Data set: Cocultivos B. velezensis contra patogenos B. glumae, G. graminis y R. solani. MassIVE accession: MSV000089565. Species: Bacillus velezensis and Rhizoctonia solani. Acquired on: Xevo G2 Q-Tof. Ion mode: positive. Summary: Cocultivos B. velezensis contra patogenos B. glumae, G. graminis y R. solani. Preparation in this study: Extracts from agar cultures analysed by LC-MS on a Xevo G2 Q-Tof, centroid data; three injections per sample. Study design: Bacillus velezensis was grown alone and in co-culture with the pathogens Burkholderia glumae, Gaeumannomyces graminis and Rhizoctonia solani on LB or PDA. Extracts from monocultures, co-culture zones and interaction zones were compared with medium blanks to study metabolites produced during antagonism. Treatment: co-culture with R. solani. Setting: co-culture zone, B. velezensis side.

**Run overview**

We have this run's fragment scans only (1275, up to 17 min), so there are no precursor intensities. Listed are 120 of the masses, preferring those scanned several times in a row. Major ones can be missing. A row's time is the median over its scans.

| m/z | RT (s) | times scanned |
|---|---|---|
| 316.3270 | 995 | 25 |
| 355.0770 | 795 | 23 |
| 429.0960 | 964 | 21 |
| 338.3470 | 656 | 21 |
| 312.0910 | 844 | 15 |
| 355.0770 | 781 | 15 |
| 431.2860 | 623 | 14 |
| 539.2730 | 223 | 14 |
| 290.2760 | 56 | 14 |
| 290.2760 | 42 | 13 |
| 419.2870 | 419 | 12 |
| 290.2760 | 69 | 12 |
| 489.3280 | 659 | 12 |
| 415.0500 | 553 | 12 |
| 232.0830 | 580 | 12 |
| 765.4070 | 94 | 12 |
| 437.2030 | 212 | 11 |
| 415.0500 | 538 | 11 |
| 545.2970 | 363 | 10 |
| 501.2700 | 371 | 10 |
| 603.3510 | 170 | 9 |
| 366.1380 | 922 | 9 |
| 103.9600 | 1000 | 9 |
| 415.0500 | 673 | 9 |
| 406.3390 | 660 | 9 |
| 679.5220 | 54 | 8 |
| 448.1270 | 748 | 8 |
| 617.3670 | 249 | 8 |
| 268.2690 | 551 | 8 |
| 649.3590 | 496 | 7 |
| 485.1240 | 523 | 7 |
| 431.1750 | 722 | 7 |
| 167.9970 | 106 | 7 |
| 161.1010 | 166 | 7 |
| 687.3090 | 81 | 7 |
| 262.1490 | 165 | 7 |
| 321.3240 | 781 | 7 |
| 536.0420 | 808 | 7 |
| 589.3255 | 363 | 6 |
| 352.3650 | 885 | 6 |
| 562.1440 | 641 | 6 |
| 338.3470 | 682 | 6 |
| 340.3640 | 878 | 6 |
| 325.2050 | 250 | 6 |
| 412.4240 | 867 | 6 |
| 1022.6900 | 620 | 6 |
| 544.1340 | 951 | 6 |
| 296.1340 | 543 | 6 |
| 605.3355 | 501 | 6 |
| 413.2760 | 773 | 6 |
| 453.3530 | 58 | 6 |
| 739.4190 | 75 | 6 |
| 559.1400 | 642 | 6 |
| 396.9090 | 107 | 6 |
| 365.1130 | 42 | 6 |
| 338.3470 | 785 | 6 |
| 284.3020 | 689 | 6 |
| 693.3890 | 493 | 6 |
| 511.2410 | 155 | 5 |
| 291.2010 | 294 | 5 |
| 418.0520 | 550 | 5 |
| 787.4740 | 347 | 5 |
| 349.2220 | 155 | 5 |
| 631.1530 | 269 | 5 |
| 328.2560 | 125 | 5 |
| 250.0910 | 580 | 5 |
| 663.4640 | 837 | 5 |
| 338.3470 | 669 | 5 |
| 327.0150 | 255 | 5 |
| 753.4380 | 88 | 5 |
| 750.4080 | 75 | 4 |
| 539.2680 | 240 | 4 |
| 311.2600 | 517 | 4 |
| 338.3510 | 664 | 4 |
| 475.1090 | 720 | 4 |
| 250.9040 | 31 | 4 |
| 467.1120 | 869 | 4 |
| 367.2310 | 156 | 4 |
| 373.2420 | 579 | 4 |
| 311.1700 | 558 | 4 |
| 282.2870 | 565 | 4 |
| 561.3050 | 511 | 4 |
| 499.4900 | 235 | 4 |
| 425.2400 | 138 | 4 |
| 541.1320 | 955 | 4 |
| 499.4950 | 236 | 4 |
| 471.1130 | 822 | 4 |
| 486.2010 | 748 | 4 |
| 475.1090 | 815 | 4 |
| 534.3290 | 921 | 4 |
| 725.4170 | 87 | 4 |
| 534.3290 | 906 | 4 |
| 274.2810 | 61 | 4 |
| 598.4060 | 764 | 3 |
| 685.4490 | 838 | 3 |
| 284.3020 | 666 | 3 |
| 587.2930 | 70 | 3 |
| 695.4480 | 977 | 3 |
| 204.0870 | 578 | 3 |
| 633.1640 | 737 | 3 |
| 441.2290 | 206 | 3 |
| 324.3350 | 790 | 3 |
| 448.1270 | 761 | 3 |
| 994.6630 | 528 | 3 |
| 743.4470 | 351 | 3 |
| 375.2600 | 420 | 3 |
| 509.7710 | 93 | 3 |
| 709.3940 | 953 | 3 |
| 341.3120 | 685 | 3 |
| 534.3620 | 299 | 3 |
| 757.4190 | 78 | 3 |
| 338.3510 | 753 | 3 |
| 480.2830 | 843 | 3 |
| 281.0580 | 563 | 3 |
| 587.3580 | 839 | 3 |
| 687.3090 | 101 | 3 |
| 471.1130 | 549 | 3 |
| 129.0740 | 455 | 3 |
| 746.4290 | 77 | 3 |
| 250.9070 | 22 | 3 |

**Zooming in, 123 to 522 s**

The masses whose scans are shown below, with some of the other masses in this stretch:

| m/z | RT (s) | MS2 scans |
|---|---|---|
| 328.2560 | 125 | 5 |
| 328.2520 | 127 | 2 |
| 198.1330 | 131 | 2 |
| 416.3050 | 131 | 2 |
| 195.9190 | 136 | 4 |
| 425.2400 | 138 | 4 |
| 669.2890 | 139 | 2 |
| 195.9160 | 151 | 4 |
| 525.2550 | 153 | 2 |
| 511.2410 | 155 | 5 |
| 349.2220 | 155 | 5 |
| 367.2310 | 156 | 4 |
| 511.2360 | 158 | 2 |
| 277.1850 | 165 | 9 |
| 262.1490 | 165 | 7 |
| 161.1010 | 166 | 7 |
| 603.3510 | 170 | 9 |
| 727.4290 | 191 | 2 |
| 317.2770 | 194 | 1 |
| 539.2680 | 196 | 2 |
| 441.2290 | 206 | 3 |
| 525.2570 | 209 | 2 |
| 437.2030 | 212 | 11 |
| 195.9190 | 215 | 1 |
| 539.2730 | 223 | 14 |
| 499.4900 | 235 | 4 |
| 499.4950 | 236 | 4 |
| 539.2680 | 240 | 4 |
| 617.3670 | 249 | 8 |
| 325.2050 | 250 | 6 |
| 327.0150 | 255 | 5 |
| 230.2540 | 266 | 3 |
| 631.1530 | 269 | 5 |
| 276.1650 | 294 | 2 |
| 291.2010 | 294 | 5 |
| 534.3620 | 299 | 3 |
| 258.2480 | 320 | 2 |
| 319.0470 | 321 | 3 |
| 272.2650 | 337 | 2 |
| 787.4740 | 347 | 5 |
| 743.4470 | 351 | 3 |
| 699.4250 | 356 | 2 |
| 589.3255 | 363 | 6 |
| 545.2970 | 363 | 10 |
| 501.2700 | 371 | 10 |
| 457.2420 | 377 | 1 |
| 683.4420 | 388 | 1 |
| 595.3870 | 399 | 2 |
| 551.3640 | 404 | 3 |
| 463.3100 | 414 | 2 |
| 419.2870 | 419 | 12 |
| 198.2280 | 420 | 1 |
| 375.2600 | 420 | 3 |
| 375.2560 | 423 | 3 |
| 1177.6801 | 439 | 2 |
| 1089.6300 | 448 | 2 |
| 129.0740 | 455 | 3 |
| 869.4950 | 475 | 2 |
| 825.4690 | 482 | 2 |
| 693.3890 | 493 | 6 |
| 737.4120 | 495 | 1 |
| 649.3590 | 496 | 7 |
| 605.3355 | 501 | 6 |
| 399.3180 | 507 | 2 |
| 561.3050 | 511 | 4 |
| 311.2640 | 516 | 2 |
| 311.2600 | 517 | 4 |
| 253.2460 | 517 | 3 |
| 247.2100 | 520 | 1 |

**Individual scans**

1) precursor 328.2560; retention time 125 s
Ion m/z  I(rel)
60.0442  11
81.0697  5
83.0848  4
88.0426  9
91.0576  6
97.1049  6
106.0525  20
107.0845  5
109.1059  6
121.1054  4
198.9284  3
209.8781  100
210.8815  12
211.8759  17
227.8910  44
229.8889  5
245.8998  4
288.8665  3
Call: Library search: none. No confident formula. By mass alone: 81.0697 C6H9+, 60.0442 C2H6NO+.

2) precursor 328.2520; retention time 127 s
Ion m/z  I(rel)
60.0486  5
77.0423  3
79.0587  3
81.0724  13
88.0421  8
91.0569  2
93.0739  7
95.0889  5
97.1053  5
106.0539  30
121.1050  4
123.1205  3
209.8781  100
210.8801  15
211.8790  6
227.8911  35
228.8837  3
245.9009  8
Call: Ion formula probably C18H34NO4+. Much of the strong signal is not assigned to this ion.

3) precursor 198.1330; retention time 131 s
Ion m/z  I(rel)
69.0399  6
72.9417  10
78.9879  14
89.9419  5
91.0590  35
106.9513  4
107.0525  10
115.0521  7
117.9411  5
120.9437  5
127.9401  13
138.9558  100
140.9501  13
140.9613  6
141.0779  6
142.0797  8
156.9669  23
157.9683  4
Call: Ion formula probably C11H20NS+. This scan alone may not settle the call. Much of the strong signal is not assigned to this ion.

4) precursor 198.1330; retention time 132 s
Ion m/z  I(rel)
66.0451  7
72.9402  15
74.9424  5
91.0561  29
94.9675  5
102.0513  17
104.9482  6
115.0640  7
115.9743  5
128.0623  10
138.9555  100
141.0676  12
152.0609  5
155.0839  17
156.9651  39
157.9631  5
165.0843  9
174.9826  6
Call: Ion formula probably C11H20NS+. This scan alone may not settle the call. Much of the strong signal is not assigned to this ion.

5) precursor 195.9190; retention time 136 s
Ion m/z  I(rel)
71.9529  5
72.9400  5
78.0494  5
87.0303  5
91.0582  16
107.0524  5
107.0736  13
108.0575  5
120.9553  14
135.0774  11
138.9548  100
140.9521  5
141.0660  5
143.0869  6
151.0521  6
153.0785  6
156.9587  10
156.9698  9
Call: Reads as inorganic or metal-containing ion. This scan alone may not settle the call. (p = 0.78)

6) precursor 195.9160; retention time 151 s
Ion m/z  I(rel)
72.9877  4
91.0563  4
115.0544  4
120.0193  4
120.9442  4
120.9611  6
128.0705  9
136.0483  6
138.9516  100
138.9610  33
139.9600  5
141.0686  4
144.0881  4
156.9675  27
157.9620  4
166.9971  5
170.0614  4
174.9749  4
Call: Reads as inorganic or metal-containing ion. This scan alone may not settle the call. (p = 0.78)

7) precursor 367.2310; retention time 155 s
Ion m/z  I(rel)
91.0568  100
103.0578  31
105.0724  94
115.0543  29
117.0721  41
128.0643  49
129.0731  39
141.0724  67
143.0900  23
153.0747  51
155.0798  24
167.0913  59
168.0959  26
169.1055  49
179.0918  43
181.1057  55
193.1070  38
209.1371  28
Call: Ion formula probably C24H31O3+. This scan alone may not settle the call. Much of the strong signal is not assigned to this ion.

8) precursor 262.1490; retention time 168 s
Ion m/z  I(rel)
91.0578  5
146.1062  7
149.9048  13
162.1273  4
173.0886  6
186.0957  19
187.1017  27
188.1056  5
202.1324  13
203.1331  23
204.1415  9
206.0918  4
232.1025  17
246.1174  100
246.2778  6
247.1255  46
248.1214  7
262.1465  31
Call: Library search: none. Formula candidates: C12H24NO3S+ 0.43.

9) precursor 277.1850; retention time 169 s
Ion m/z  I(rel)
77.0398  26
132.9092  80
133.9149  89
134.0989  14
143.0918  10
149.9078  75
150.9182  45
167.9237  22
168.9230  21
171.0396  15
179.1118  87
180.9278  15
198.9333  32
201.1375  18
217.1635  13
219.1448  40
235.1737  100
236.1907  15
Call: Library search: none. No confident formula. Precursor loses C2H2O to 235.1737, C2H4O2 to 217.1635. By mass alone: 77.0398 C6H5+.

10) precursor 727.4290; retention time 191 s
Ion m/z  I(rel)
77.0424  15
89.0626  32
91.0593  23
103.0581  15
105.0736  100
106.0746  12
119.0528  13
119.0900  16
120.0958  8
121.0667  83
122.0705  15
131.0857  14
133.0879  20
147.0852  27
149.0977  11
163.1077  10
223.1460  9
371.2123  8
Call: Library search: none. No confident formula. By mass alone: 149.0977 C10H13O+, 131.0857 C10H11+.

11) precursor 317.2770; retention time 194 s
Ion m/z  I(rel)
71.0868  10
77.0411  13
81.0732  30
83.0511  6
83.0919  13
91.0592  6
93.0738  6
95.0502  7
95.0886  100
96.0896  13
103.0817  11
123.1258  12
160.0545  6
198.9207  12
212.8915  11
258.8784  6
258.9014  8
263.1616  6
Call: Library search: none. No confident formula. By mass alone: 95.0502 C6H7O+, 71.0868 C5H11+.

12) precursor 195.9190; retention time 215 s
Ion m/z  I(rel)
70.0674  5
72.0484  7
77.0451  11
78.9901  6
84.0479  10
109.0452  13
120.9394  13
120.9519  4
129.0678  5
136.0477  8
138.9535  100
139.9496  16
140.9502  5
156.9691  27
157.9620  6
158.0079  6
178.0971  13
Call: Reads as inorganic or metal-containing ion. This scan alone may not settle the call. (p = 0.78)

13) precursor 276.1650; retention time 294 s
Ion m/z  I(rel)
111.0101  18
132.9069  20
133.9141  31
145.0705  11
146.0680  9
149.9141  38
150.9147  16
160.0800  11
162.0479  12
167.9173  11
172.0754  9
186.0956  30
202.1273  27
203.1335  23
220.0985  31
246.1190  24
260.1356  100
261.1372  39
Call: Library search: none. No confident formula.

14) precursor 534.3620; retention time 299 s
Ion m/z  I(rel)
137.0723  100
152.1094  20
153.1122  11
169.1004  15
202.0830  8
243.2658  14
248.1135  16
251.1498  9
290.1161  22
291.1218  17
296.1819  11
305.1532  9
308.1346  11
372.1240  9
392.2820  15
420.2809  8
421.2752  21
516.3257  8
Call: Ion formula probably C34H48NO4+. This scan alone may not settle the call.

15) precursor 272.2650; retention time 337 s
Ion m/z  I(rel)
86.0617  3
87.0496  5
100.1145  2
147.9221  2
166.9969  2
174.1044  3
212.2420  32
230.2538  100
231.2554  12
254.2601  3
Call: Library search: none. No confident formula. Precursor loses C2H2O to 230.2538, C2H4O2 to 212.2420.

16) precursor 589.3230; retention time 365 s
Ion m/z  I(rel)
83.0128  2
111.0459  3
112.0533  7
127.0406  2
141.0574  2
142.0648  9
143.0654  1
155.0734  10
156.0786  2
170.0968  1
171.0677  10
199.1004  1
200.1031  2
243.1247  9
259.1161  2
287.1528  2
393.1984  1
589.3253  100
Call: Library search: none. No confident formula. By mass alone: 171.0677 C9H7N4+, 170.0968 C12H12N+, 127.0406 C6H7O3+, 83.0128 C4H3O2+.

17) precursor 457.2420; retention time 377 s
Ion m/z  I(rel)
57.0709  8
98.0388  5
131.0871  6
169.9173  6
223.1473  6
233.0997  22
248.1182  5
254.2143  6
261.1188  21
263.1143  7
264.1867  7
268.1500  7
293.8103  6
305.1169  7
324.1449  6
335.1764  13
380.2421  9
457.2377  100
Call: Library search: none. No confident formula. By mass alone: 131.0871 C10H11+, 57.0709 C4H9+.

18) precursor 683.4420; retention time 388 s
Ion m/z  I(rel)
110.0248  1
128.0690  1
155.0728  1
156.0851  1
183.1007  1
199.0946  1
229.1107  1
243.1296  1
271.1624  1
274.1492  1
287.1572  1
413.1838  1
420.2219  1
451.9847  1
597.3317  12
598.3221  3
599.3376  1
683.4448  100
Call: Likely Dereplicator Identification - 26-deoxylaidlomycin, CCC(=O)OC(C(C)C(=O)O)C(C)C1OC2(CCC(C)(C3CCC(C)(C4OC(C5OC(C)(O)C(C)CC5C)CC4C)O3)O2)CC(O)C1C (C37H62O11, [M+H]+). (p = 0.71).
Possible structures for C37H62O11 [M+H]+ (probability): Dereplicator Identification - 26-deoxylaidlomycin, CCC(=O)OC(C(C)C(=O)O)C(C)C1OC2(CCC(C)(C3CCC(C)(C4OC(C5OC(C)(O)C(C)CC5C)CC4C)O3)O2)CC(O)C1C, p=0.71; not listed, p=0.29
Annotated peaks: 413.1838 C20H29O9+; 597.3317 C31H49O11+ loss of C6H14; 683.4448 C37H63O11+ (precursor)

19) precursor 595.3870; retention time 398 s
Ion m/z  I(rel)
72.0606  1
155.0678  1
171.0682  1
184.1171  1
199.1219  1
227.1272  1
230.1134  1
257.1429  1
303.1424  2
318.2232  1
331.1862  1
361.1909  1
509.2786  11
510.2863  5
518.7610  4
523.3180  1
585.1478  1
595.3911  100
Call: Ion formula probably C33H55O9+. This scan alone may not settle the call. (p = 0.75).
Annotated peaks: 509.2786 C27H41O9+ loss of C6H14; 510.2863 C27H42O9+•; 595.3911 C33H55O9+ (precursor)

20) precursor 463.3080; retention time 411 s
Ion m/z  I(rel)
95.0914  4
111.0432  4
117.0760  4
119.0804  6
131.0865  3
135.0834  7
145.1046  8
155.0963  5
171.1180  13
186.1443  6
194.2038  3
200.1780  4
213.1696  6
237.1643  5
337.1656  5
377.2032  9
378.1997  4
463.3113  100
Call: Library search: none. No confident formula. By mass alone: 171.1180 C13H15+, 131.0865 C10H11+.

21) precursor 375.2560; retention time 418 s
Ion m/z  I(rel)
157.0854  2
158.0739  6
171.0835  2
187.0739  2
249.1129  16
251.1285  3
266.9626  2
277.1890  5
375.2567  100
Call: Ion formula probably C23H35O4+. (p = 0.71).
Annotated peaks: 158.0739 C11H10O+•; 249.1129 C14H17O4+ loss of C9H18; 251.1285 C14H19O4+ loss of C9H16; 375.2567 C23H35O4+ (precursor)

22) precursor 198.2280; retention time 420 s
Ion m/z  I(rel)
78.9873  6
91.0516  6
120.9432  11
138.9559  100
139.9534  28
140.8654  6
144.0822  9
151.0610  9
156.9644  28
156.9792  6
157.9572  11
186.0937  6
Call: Reads as inorganic or metal-containing ion. (p = 0.80)

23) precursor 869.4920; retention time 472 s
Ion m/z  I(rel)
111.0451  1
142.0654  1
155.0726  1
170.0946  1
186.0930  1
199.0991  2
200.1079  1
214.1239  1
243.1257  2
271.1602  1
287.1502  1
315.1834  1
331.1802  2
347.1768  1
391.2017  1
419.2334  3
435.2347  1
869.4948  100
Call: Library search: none. No confident formula. By mass alone: 142.0654 C10H8N+, 111.0451 C6H7O2+.

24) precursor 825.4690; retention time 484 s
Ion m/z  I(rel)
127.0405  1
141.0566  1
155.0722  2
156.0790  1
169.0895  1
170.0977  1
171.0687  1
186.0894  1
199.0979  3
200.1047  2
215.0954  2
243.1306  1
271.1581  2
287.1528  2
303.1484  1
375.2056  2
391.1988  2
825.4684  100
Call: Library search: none. No confident formula. By mass alone: 170.0977 C12H12N+, 127.0405 C6H7O3+.

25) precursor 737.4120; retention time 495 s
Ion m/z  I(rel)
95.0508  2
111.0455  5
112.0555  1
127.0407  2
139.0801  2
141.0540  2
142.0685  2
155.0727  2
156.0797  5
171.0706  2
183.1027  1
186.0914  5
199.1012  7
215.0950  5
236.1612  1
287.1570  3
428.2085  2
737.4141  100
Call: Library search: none. No confident formula. By mass alone: 111.0455 C6H7O2+.

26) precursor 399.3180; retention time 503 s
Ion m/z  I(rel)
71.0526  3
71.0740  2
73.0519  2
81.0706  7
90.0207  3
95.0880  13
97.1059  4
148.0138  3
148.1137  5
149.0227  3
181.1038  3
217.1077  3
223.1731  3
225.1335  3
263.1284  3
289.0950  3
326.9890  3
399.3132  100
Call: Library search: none. No confident formula. By mass alone: 148.1137 C10H14N+, 81.0706 C6H9+.

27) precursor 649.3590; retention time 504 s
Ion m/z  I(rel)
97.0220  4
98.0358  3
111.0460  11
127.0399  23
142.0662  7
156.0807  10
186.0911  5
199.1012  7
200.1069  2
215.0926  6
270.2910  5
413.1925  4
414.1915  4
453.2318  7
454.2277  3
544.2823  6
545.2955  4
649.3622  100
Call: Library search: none. No confident formula. By mass alone: 142.0662 C10H8N+, 127.0399 C6H7O3+.

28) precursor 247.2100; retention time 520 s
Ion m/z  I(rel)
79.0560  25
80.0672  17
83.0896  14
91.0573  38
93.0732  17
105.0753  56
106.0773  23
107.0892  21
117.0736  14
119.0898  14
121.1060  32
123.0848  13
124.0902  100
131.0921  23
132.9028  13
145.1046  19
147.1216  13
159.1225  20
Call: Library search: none. No confident formula.

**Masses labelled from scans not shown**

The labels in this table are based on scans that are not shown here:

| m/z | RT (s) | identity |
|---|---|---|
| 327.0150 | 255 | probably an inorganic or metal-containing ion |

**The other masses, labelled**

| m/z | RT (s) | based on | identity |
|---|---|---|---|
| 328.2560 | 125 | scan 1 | unknown |
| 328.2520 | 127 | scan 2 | tentatively C18H34NO4+ (the spectrum may be mixed) |
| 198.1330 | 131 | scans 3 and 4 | tentatively C11H20NS+ (the spectrum may be mixed) |
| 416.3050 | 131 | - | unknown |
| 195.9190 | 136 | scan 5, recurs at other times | probably an inorganic or metal-containing ion (perhaps background, or a peak's tail) |
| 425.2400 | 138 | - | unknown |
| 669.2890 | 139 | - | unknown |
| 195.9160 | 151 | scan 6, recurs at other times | probably an inorganic or metal-containing ion (perhaps background, or a peak's tail) |
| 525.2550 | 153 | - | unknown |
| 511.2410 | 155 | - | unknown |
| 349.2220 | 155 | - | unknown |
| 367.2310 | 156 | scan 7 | tentatively C24H31O3+ (the spectrum may be mixed) |
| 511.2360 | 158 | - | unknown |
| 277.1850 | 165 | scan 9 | unknown |
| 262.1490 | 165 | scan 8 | unknown |
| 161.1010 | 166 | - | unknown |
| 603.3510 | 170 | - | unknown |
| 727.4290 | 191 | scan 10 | unknown |
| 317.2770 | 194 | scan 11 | unknown |
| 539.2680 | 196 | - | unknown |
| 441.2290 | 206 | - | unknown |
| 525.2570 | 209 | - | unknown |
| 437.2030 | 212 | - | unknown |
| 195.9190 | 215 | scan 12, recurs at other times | probably an inorganic or metal-containing ion (perhaps background, or a peak's tail) |
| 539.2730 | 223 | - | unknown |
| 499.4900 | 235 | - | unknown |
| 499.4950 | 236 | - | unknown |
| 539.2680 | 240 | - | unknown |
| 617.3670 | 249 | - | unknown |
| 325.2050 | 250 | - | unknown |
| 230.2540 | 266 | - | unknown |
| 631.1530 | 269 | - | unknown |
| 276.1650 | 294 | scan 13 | unknown |
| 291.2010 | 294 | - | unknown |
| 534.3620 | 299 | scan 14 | tentatively C34H48NO4+ |
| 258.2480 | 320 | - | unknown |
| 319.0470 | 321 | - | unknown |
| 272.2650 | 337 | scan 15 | unknown |
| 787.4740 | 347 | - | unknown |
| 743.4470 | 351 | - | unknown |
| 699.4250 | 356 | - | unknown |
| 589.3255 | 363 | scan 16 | unknown |
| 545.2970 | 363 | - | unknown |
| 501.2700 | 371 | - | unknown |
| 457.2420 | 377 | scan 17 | unknown |
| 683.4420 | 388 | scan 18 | likely Dereplicator Identification - 26-deoxylaidlomycin, C37H62O11 [M+H]+ |
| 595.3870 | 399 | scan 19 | tentatively C33H55O9+ |
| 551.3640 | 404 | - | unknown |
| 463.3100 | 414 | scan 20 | unknown |
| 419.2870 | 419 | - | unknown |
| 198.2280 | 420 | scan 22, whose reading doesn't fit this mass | unknown |
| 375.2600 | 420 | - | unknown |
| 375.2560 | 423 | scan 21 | tentatively C23H35O4+ |
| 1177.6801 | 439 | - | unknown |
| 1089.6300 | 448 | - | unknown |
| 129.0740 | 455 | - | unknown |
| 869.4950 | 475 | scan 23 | unknown |
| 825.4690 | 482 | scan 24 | unknown |
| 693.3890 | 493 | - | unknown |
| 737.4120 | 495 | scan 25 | unknown |
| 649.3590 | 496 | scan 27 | unknown |
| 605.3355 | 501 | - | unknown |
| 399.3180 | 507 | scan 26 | unknown |
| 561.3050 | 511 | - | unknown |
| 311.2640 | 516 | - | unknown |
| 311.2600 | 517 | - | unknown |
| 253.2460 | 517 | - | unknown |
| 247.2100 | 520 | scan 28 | unknown |